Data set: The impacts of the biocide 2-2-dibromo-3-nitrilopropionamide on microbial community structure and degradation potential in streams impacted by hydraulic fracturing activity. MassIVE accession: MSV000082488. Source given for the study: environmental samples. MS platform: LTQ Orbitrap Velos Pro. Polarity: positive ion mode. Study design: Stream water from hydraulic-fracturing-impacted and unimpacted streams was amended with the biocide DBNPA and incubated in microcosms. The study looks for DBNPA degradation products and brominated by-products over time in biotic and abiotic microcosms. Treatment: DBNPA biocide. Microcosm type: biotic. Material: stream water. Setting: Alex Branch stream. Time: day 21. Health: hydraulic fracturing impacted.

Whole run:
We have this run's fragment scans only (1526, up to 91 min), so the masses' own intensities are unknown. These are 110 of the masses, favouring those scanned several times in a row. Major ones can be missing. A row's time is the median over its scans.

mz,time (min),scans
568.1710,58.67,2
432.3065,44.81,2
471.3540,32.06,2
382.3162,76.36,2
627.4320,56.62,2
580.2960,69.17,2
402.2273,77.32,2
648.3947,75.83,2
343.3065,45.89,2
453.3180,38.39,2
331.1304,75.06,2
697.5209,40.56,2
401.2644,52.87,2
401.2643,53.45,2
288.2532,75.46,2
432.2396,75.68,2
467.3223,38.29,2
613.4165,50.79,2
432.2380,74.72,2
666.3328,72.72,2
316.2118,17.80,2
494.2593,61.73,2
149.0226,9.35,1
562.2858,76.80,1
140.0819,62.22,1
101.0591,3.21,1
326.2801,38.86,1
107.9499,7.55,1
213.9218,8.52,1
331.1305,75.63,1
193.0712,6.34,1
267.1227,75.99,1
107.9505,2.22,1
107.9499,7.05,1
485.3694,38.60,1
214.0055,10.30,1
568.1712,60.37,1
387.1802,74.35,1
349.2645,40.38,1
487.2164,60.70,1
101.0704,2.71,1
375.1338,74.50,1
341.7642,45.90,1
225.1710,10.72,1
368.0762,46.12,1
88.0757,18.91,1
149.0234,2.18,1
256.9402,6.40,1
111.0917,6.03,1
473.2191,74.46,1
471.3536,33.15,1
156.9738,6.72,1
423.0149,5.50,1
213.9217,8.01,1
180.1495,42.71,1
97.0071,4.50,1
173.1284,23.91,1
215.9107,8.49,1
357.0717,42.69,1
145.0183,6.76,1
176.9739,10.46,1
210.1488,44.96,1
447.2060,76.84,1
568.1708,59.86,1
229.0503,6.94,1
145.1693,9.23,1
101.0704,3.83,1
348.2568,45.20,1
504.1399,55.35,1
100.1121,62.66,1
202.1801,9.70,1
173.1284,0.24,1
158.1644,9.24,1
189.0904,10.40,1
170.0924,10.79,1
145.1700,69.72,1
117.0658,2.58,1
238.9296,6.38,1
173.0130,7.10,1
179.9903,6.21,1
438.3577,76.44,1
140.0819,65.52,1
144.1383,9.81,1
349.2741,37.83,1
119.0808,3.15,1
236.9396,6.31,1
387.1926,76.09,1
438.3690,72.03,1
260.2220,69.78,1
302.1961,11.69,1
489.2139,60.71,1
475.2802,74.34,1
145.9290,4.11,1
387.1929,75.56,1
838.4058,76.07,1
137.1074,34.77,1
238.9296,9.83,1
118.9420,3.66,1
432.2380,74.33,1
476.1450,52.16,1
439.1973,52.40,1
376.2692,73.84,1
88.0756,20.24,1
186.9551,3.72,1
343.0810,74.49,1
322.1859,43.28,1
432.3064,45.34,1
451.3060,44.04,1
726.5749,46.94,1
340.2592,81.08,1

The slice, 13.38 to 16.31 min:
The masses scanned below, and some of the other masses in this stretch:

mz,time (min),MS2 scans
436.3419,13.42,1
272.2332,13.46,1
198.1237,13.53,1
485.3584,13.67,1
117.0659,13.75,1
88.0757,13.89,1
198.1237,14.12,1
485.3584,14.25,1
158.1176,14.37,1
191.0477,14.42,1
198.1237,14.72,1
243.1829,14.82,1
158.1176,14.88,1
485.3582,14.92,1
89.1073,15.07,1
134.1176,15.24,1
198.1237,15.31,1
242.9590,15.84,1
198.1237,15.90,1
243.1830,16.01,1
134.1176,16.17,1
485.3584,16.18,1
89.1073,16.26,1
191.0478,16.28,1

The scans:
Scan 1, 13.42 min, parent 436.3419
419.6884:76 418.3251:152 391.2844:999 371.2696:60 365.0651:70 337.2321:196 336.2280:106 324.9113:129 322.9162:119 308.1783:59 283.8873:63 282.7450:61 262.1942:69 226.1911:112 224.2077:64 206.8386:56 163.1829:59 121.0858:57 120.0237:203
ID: Ion formula probably C26H46NO4+. Estimated probability 0.69.
Annotated peaks:
- 391.2844 = C24H39O4+ (C2H7N lost)
- 336.2280 = C20H32O4+•
- 121.0858 = C5H13O3+

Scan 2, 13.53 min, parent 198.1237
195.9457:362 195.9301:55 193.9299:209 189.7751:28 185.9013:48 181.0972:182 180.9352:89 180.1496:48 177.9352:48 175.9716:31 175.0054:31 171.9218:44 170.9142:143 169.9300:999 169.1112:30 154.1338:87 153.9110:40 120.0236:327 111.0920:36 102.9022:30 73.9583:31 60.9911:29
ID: Ion formula probably C9H16N3O2+. Some main peaks are unassigned, so the spectrum may be mixed.

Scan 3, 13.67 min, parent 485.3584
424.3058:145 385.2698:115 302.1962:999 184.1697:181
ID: Candidate ion formulas, none certain: C26H49N2O6+ 0.46. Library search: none.

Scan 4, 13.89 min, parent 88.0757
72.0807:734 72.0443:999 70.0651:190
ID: C4H10NO+; most likely C4H9NO as [M+H]+. No structure assigned. Estimated probability 1.00.
Structure candidates for C4H9NO [M+H]+, most likely first:
- 17% Isobutyramide, CC(C)C(N)=O
- 9% Dimethylacetamide, CC(=O)N(C)C
- 3% 2-Methyl-2-nitrosopropane, CC(C)(C)N=O
- 71% other
Annotated peaks:
- 72.0443 = C3H6NO+ (CH4 lost)
- 70.0651 = C4H8N+ (H2O lost)

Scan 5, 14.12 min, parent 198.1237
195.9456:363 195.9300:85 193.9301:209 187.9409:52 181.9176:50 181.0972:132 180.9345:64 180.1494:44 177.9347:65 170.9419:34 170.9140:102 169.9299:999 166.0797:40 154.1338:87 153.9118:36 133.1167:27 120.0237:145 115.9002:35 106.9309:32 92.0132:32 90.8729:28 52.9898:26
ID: Ion formula probably C9H16N3O2+. Some main peaks are unassigned, so the spectrum may be mixed.

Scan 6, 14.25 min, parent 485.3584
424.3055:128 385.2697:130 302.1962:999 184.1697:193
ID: Ion formula probably C26H49N2O6+. Estimated probability 0.54.
Structure candidates for C26H48N2O6 [M+H]+, most likely first:
- 9% CC1(C)CC(OC(=O)CCC(=O)OC2CC(C)(C)N(CCO)C(C)(C)C2)CC(C)(C)N1CCO
- 9% CCON1C(C)(C)CC(OC(=O)CCC(=O)OC2CC(C)(C)N(OCC)C(C)(C)C2)CC1(C)C
- 4% CC(O)N1C(C)(C)CC(OC(=O)CCC(=O)OC2CC(C)(C)N(C(C)O)C(C)(C)C2)CC1(C)C
- 3% CC1(C)CC(O)CC(C)(C)N1CCOC(=O)CCC(=O)OCCN1C(C)(C)CC(O)CC1(C)C (in silico)
- 75% other
Annotated peaks:
- 424.3055 = C24H42NO5+ (C2H7NO lost)
- 385.2697 = C20H37N2O5+
- 302.1962 = C15H28NO5+
- 184.1697 = C11H22NO+

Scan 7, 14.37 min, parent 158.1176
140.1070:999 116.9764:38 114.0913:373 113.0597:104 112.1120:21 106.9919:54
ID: C8H16NO2+; most likely C8H15NO2 as [M+H]+. No structure assigned. Estimated probability 0.89.
Annotated peaks:
- 140.1070 = C8H14NO+ (H2O lost)
- 114.0913 = C6H12NO+ (C2H4O lost)
- 113.0597 = C6H9O2+ (C2H7N lost)

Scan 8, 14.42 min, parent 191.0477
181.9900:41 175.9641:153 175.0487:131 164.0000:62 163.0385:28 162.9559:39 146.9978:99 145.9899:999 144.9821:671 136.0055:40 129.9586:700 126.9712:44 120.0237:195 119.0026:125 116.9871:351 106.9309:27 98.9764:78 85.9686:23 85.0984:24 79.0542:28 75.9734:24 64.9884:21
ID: Reads as metal adduct ion. Estimated probability 0.59.

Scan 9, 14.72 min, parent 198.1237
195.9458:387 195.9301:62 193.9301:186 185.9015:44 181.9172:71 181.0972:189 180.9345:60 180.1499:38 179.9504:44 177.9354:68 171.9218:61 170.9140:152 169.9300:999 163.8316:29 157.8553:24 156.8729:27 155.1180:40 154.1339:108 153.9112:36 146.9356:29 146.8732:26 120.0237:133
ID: Ion formula probably C9H16N3O2+. Some main peaks are unassigned, so the spectrum may be mixed.

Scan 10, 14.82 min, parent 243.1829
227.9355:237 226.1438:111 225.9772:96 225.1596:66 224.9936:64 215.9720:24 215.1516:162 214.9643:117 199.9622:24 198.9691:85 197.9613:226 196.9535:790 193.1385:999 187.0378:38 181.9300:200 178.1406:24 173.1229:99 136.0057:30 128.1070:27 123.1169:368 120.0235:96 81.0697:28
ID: Neutral losses: C2H4 to 215.1516. By mass alone: 123.1169 C9H15+. No confident formula. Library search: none.

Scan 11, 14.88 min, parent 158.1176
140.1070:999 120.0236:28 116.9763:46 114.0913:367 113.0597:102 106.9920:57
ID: C8H16NO2+; most likely C8H15NO2 as [M+H]+. No structure assigned. Estimated probability 0.89.
Annotated peaks:
- 140.1070 = C8H14NO+ (H2O lost)
- 114.0913 = C6H12NO+ (C2H4O lost)
- 113.0597 = C6H9O2+ (C2H7N lost)

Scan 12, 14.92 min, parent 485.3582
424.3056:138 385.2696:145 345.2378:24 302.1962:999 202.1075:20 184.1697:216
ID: Candidate ion formulas, none certain: C26H49N2O6+ 0.47. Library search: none.

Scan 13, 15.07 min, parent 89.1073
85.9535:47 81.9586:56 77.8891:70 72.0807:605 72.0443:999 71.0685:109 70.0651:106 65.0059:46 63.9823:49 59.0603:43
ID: Ion formula probably C4H13N2+. Some main peaks are unassigned, so the spectrum may be mixed.

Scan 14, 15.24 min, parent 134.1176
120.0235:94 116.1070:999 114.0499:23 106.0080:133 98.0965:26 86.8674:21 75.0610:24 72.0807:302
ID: C6H16NO2+; most likely C6H15NO2 as [M+H]+. No structure assigned. Estimated probability 0.98. Likely class: Organonitrogen compounds.
Annotated peaks:
- 116.1070 = C6H14NO+ (H2O lost)
- 72.0807 = C4H10N+ (C2H6O2 lost)

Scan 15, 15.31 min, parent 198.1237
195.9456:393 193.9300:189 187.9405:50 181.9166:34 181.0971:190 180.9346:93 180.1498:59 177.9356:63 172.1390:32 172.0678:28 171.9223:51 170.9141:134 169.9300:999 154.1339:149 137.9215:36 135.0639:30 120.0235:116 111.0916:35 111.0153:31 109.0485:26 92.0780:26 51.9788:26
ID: Ion formula probably C9H16N3O2+. Some main peaks are unassigned, so the spectrum may be mixed.

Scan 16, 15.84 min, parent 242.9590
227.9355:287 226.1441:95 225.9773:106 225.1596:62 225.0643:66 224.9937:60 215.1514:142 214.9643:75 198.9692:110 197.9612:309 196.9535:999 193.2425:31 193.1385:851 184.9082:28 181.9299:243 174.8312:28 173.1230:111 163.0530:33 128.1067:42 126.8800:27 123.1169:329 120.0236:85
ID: Likely iron adduct ion: FeC7H7O6+. Estimated probability 0.52.

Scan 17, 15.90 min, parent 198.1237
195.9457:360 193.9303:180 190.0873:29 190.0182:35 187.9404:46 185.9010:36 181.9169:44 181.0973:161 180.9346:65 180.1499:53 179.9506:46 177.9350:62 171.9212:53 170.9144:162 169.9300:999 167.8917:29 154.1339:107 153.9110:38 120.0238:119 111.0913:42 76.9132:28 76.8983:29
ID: Ion formula probably C9H16N3O2+. Some main peaks are unassigned, so the spectrum may be mixed.

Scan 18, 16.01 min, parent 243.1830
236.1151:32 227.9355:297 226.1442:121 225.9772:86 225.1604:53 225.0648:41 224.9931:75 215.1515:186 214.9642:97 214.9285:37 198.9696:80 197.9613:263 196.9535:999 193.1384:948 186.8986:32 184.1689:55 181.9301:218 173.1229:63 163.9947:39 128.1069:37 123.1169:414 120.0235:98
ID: Neutral losses: C2H4 to 215.1515. By mass alone: 123.1169 C9H15+. No confident formula. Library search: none.

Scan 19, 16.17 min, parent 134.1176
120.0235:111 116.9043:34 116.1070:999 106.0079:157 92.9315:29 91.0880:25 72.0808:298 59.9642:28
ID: C6H16NO2+; most likely C6H15NO2 as [M+H]+. No structure assigned. Estimated probability 0.98. Likely class: Organonitrogen compounds.
Annotated peaks:
- 116.1070 = C6H14NO+ (H2O lost)
- 72.0808 = C4H10N+ (C2H6O2 lost)

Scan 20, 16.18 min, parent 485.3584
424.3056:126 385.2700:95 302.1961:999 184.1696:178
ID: Candidate ion formulas, none certain: C26H49N2O6+ 0.54. If C26H49N2O6+: peaks explained: 424.3056 C24H42NO5+, 385.2700 C20H37N2O5+, 302.1961 C15H28NO5+, 184.1696 C11H22NO+. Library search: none.

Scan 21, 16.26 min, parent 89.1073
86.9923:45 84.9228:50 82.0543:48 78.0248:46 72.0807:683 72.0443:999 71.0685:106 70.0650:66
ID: Ion formula probably C4H13N2+. Some main peaks are unassigned, so the spectrum may be mixed.

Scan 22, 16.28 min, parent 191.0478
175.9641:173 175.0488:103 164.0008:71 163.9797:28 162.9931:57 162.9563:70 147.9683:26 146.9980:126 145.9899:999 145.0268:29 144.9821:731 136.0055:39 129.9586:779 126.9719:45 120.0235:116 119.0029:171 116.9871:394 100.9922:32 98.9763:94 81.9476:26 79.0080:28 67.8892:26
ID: Reads as metal adduct ion. Estimated probability 0.59.

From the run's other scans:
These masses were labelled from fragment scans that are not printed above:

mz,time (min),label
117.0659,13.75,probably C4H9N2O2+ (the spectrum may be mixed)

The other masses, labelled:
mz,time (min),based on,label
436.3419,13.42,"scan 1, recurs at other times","tentatively C26H46NO4+ (perhaps background, or a peak's tail)"
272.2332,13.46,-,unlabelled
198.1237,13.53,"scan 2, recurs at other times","tentatively C9H16N3O2+ (the spectrum may be mixed) (perhaps background, or a peak's tail)"
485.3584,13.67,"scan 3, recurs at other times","unlabelled (perhaps background, or a peak's tail)"
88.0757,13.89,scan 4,probably C4H9NO [M+H]+
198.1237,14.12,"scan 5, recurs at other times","tentatively C9H16N3O2+ (the spectrum may be mixed) (perhaps background, or a peak's tail)"
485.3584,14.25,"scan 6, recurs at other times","tentatively C26H49N2O6+ (perhaps background, or a peak's tail)"
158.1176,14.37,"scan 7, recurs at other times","probably C8H15NO2 [M+H]+ (perhaps background, or a peak's tail)"
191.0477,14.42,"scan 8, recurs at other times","probably a metal adduct ion (perhaps background, or a peak's tail)"
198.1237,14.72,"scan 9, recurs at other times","tentatively C9H16N3O2+ (the spectrum may be mixed) (perhaps background, or a peak's tail)"
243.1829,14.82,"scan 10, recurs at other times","unlabelled (perhaps background, or a peak's tail)"
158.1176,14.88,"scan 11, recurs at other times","probably C8H15NO2 [M+H]+ (perhaps background, or a peak's tail)"
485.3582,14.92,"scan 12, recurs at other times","unlabelled (perhaps background, or a peak's tail)"
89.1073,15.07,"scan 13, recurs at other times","tentatively C4H13N2+ (the spectrum may be mixed) (perhaps background, or a peak's tail)"
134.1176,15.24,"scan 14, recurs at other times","probably C6H15NO2 [M+H]+ (perhaps background, or a peak's tail)"
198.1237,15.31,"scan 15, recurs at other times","tentatively C9H16N3O2+ (the spectrum may be mixed) (perhaps background, or a peak's tail)"
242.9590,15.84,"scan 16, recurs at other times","probably an iron adduct ion (perhaps background, or a peak's tail)"
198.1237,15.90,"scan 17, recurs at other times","tentatively C9H16N3O2+ (the spectrum may be mixed) (perhaps background, or a peak's tail)"
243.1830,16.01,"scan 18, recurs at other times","unlabelled (perhaps background, or a peak's tail)"
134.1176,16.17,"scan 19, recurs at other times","probably C6H15NO2 [M+H]+ (perhaps background, or a peak's tail)"
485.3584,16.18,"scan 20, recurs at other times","unlabelled (perhaps background, or a peak's tail)"
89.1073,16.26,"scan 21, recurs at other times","tentatively C4H13N2+ (the spectrum may be mixed) (perhaps background, or a peak's tail)"
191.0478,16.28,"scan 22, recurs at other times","probably a metal adduct ion (perhaps background, or a peak's tail)"